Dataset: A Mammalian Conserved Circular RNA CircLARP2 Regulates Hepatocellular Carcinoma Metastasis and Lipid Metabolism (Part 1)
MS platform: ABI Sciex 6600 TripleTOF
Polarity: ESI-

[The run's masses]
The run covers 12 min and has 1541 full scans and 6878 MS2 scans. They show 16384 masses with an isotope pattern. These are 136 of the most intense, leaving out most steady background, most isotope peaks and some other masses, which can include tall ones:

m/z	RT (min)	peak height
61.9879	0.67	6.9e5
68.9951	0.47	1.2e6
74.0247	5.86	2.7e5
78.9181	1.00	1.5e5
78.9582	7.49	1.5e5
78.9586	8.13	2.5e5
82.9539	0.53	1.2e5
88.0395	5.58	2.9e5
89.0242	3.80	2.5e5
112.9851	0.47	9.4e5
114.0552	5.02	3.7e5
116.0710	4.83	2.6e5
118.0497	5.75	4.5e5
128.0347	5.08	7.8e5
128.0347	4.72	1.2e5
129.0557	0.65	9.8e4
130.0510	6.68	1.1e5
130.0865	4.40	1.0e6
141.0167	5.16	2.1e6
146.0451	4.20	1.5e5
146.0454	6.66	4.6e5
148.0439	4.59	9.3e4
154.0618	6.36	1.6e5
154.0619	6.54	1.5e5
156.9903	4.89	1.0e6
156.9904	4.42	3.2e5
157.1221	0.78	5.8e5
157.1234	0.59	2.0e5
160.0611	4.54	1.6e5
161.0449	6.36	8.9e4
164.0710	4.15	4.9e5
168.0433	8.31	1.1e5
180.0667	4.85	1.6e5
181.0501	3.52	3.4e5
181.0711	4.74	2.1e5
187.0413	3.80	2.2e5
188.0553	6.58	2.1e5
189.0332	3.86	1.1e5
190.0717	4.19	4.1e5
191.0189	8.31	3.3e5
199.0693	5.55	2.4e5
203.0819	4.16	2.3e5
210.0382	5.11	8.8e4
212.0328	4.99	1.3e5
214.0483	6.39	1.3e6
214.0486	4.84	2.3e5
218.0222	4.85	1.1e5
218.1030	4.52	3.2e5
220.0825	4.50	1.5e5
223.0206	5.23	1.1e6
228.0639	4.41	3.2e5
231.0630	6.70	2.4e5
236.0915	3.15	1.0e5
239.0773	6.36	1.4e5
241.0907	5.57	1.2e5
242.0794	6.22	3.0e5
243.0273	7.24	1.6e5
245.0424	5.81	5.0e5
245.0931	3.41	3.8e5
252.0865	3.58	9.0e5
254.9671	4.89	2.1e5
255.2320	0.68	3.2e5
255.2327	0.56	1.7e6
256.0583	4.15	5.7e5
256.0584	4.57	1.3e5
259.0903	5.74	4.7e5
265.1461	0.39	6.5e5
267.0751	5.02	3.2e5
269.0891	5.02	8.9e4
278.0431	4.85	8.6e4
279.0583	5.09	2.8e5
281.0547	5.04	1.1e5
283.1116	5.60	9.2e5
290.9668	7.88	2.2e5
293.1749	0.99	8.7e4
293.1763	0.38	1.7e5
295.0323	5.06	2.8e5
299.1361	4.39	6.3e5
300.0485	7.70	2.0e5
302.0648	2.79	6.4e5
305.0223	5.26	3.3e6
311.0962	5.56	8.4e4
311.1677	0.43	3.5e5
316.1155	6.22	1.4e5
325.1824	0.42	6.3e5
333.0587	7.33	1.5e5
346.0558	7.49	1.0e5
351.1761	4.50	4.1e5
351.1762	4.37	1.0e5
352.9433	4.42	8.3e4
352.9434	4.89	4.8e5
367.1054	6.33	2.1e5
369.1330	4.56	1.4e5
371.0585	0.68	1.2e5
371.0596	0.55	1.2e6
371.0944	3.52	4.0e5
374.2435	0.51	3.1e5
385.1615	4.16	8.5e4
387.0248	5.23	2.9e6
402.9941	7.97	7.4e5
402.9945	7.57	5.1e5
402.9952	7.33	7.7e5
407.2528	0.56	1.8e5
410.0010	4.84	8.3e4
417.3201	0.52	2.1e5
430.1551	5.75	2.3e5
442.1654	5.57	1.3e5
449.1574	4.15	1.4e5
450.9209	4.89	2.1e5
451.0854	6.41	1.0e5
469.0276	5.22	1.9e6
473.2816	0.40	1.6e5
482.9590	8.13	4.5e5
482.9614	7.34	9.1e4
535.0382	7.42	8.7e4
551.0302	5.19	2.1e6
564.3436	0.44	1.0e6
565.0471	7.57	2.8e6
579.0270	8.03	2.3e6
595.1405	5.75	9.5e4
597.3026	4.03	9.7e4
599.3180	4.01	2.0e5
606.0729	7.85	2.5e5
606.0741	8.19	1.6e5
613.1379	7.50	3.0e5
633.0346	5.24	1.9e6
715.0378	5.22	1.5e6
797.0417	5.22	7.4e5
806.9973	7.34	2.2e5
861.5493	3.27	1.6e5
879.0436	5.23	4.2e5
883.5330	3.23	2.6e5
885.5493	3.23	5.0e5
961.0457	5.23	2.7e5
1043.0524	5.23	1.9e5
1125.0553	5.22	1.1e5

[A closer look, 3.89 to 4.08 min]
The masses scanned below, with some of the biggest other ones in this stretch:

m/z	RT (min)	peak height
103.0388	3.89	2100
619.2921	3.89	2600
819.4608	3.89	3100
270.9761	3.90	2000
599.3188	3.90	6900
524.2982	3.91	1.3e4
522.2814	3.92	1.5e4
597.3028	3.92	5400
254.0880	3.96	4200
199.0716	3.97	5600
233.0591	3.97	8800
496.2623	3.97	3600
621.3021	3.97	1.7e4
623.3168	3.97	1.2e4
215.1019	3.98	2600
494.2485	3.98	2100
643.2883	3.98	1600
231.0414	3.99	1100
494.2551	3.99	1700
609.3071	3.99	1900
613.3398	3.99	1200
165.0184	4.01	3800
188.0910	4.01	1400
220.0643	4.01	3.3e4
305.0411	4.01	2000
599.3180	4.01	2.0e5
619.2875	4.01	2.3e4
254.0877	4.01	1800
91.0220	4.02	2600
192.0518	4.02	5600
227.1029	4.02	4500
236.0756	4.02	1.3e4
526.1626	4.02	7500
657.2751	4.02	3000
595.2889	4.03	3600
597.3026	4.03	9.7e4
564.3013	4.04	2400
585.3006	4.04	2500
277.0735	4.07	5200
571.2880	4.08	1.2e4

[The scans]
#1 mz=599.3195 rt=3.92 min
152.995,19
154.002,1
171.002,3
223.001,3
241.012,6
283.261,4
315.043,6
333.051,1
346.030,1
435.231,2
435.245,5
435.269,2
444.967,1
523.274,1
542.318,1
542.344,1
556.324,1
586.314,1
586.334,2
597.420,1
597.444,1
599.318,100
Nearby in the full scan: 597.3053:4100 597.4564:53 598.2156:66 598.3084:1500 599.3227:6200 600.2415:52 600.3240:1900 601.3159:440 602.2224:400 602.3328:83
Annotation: Lipid: LPI 18:0 (C27H53O12P, [M-H]-). Branching and the place of the chain on the backbone are not determined.
Annotated peaks: 152.995 = C3H6O5P- | 223.001 = C6H8O7P- | 435.231 = C24H36O5P- | 435.269 = C25H40O4P- | 599.318 = C27H52O12P- precursor

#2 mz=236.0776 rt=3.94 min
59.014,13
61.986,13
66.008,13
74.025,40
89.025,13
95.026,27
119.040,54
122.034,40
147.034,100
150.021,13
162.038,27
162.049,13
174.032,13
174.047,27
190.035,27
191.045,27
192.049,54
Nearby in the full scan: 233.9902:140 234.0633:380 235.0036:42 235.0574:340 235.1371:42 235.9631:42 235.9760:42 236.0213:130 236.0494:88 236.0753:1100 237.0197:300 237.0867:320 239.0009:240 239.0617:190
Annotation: Composition C9H10N5O3-; not identified further. A better scan would help confirm this. Some main peaks are unassigned, so the spectrum may be mixed.

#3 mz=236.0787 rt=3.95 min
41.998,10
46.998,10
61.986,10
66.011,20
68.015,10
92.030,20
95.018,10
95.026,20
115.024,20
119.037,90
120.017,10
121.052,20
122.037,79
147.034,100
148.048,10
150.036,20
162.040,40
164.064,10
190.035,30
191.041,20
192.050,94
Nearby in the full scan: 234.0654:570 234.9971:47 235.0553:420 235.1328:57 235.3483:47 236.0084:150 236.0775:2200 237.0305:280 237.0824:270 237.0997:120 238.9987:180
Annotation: Composition C9H10N5O3-; not identified further. A better scan would help confirm this. Some main peaks are unassigned, so the spectrum may be mixed.

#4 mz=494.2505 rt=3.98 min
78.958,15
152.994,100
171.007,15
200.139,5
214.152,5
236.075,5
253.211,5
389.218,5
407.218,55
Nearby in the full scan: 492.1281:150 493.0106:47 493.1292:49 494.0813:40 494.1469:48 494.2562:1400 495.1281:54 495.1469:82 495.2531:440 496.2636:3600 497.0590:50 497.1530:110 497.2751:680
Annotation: Composition C22H41NO9P-; not identified further. Some main peaks are unassigned, so the spectrum may be mixed.

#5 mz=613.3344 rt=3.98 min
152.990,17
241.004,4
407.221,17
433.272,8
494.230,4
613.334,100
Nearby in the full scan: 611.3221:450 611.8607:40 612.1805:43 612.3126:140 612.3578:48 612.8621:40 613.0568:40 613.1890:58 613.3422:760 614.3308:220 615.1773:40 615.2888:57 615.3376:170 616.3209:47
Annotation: Ion formula probably C28H54O12P-.
Annotated peaks: 407.221 = C19H36O7P- | 433.272 = C22H42O6P- (loss of C6H12O6) | 613.334 = C28H54O12P- precursor
Chance of each structure for C28H55O12P [M-H]-: CCCCCCCCCCCCCCCCCC(=O)OCC(COP(=O)(O)OC1C(O)C(O)C(O)C(O)C1O)OC (0.14) | none of these (0.86)

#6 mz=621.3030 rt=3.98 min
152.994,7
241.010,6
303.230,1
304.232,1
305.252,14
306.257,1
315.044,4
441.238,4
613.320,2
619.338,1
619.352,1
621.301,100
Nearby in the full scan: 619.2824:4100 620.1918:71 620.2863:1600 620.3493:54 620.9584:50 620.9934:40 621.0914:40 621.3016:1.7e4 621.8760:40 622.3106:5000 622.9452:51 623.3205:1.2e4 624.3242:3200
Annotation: LPI 20:3, C29H51O12P, [M-H]-; lysophosphatidylinositol by its class-specific fragments. Double-bond position and branching are not determined.
Annotated peaks: 241.010 = C6H10O8P- | 303.230 = C20H31O2- | 441.238 = C23H38O6P- (loss of C6H12O6) | 621.301 = C29H50O12P- precursor

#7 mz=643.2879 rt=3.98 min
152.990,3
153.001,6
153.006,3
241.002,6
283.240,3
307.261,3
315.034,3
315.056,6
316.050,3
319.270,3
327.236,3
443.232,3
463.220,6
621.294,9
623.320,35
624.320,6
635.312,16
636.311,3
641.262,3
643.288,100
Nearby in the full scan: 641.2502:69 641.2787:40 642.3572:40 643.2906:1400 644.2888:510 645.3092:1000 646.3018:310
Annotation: Appears at about the same time as scan 6, and together they fit one molecule, C29H51O12P, as [M-H]- there and [M+Na-2H]- here. From this scan alone: Composition C31H48O12P-; not identified further. A better scan would help confirm this.

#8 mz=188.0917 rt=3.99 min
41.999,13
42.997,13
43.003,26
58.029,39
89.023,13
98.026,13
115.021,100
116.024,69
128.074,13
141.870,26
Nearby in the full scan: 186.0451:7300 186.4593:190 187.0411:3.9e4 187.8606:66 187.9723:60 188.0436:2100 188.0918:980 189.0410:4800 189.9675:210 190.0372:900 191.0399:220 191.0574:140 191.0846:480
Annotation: By mass alone: 89.023 C3H5O3-, 58.029 C2H4NO-. The spectrum may be mixed.

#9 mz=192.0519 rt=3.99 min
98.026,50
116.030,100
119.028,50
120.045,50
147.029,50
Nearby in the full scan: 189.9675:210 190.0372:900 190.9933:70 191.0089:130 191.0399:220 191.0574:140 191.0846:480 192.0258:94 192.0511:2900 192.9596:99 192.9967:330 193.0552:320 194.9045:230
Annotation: Composition C7H6N5O2-; not identified further. A better scan would help confirm this. Some main peaks are unassigned, so the spectrum may be mixed.

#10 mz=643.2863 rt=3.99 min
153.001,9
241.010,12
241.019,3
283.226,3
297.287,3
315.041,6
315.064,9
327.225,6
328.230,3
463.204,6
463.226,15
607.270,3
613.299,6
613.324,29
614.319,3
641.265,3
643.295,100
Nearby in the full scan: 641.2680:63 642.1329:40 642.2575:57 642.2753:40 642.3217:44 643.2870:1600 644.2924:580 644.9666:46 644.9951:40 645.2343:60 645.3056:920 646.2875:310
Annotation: Elutes with scan 6, and together they fit one molecule, C29H51O12P, as [M-H]- there and [M+Na-2H]- here. Going by this scan only: Composition C31H48O12P-; not identified further. Likely class: Glycerophospholipids. A better scan would help confirm this.
Annotated peaks: 241.010 = C6H10O8P- | 283.226 = C17H31O3- | 315.041 = C16H12O5P- | 463.204 = C28H32O4P- | 463.226 = C25H36O6P- (loss of C6H12O6) | 607.270 = C31H44O10P- (loss of 2 H2O) | 643.295 = C31H48O12P- precursor

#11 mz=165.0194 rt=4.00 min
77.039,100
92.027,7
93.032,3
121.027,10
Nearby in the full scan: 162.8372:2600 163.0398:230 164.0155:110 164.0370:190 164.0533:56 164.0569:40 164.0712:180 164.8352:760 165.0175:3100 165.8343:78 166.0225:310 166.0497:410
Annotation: Ion C8H5O4-, likely [M-H]- of C8H6O4; structure open.
Annotated peaks: 77.039 = C6H5- (loss of C2O4)
Chance of each structure for C8H6O4 [M-H]-: Terephthalic acid, O=C(O)c1ccc(C(=O)O)cc1 (0.34) | O=C(O)C=C1C=CC(C(=O)O)=C1 (0.05) | none of these (0.61)

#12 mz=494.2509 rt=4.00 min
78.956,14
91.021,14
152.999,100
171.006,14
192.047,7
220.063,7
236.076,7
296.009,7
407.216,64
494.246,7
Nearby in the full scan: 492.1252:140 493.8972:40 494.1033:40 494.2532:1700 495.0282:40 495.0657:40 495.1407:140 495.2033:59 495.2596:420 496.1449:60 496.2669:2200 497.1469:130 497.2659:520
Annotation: Probably LPS 16:1, C22H42NO9P, as [M-H]-.
Annotated peaks: 171.006 = C3H8O6P- | 220.063 = C11H10NO4-

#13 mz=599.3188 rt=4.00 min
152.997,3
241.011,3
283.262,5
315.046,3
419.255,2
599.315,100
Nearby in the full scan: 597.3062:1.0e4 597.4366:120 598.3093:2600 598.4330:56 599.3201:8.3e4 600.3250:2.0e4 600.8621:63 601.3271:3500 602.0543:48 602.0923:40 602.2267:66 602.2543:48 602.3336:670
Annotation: Lipid: LPI 18:0 (C27H53O12P, [M-H]-).
Annotated peaks: 241.011 = C6H10O8P- | 283.262 = C18H35O2- | 419.255 = C21H40O6P- (loss of C6H12O6) | 599.315 = C27H52O12P- precursor

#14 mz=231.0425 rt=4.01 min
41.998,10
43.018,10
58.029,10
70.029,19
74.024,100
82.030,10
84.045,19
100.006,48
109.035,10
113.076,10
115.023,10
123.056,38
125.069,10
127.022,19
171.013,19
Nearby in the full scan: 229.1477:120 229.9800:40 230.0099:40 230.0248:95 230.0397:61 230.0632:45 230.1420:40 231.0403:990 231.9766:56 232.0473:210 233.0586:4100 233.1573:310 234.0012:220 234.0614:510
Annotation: Ion C8H11N2O4S-, likely [M-H]- of C8H12N2O4S; structure open. Likely class: Carboxylic acids and derivatives. A better scan would help confirm this.
Annotated peaks: 41.998 = CNO- (loss of C7H11NO3S) | 43.018 = C2H3O- (loss of C6H8N2O3S) | 58.029 = C2H4NO- (loss of C6H7NO3S) | 70.029 = C3H4NO- (loss of C5H7NO3S) | 74.024 = C2H4NO2- (loss of C6H7NO2S) | 82.030 = C4H4NO- (loss of C4H7NO3S) | 84.045 = C4H6NO- (loss of C4H5NO3S) | 115.023 = C5H7OS- (loss of C3H4N2O3) | 123.056 = C6H7N2O- (loss of C2H4O3S) | 127.022 = C6H7OS- (loss of C2H4N2O3) | 171.013 = C7H7O3S- (loss of CH4N2O)

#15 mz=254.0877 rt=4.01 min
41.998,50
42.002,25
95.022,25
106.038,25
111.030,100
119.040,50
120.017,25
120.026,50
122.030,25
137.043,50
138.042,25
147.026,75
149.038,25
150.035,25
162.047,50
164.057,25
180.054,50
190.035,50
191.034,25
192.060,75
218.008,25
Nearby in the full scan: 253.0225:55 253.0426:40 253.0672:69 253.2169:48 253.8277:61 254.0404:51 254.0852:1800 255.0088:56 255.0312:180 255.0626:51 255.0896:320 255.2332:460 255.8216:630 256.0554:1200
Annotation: Ion formula probably C9H12N5O4-. A better scan would help confirm this. Some main peaks are unassigned, so the spectrum may be mixed.

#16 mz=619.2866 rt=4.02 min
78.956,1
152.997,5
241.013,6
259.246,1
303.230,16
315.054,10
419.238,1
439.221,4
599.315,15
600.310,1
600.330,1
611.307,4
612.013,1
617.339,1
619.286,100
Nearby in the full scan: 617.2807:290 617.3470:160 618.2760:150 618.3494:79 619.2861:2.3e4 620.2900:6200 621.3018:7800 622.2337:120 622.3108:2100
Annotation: Composition C27H49NaO12P-; not identified further. This ion alone may not settle the call.

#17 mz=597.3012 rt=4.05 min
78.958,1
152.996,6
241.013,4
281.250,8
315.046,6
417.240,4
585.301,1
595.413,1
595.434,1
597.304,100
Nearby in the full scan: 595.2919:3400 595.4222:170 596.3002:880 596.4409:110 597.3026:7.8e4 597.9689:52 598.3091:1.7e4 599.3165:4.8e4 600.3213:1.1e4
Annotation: LPI 18:1, C27H51O12P, [M-H]-; lysophosphatidylinositol by its class-specific fragments.
Annotated peaks: 78.958 = O3P- | 152.996 = C3H6O5P- | 281.250 = C18H33O2- | 417.240 = C21H38O6P- (loss of C6H12O6) | 597.304 = C27H50O12P- precursor

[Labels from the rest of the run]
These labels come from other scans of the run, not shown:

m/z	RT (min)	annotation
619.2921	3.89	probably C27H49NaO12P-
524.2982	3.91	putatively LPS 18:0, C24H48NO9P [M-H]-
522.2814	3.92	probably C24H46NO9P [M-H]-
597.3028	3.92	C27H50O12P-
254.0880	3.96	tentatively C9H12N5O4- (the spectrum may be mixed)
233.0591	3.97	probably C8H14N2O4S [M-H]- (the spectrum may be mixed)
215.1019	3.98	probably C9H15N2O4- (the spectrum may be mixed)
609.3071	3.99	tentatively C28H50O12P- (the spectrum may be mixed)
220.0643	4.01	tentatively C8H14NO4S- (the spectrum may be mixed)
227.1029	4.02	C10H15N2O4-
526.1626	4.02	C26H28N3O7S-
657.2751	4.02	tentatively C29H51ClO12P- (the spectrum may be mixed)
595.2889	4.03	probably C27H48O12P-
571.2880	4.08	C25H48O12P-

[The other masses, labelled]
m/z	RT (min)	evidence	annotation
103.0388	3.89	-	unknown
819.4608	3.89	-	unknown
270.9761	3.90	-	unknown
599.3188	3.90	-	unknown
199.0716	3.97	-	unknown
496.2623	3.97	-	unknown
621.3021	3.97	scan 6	LPI 20:3, C29H51O12P [M-H]-
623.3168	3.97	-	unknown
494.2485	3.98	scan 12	likely LPS 16:1, C22H42NO9P [M-H]-
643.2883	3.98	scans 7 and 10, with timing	probably C31H48O12P-, though it may just be [M+Na-2H]- of the molecule that gives 621.3021 (LPI 20:3)
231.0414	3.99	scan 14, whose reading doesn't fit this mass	unknown
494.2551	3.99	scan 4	probably C22H41NO9P- (the spectrum may be mixed)
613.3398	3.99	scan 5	tentatively C28H54O12P-
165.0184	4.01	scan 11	probably C8H6O4 [M-H]-
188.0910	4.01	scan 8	unknown
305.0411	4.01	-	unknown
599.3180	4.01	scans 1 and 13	LPI 18:0, C27H53O12P [M-H]-
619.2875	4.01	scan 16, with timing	probably [M+Na-2H]- of the molecule that gives 597.3026 (LPI 18:1)
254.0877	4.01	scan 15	tentatively C9H12N5O4- (the spectrum may be mixed)
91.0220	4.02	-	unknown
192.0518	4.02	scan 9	probably C7H6N5O2- (the spectrum may be mixed)
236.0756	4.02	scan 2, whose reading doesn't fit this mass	unknown
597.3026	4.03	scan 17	LPI 18:1, C27H51O12P [M-H]-
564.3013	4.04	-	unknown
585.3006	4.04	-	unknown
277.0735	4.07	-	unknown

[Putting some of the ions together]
- At 4.03 min, 2 masses probably come from one molecule, LPI 18:1 (C27H51O12P): 597.3026 [M-H]- and 619.2875 [M+Na-2H]-.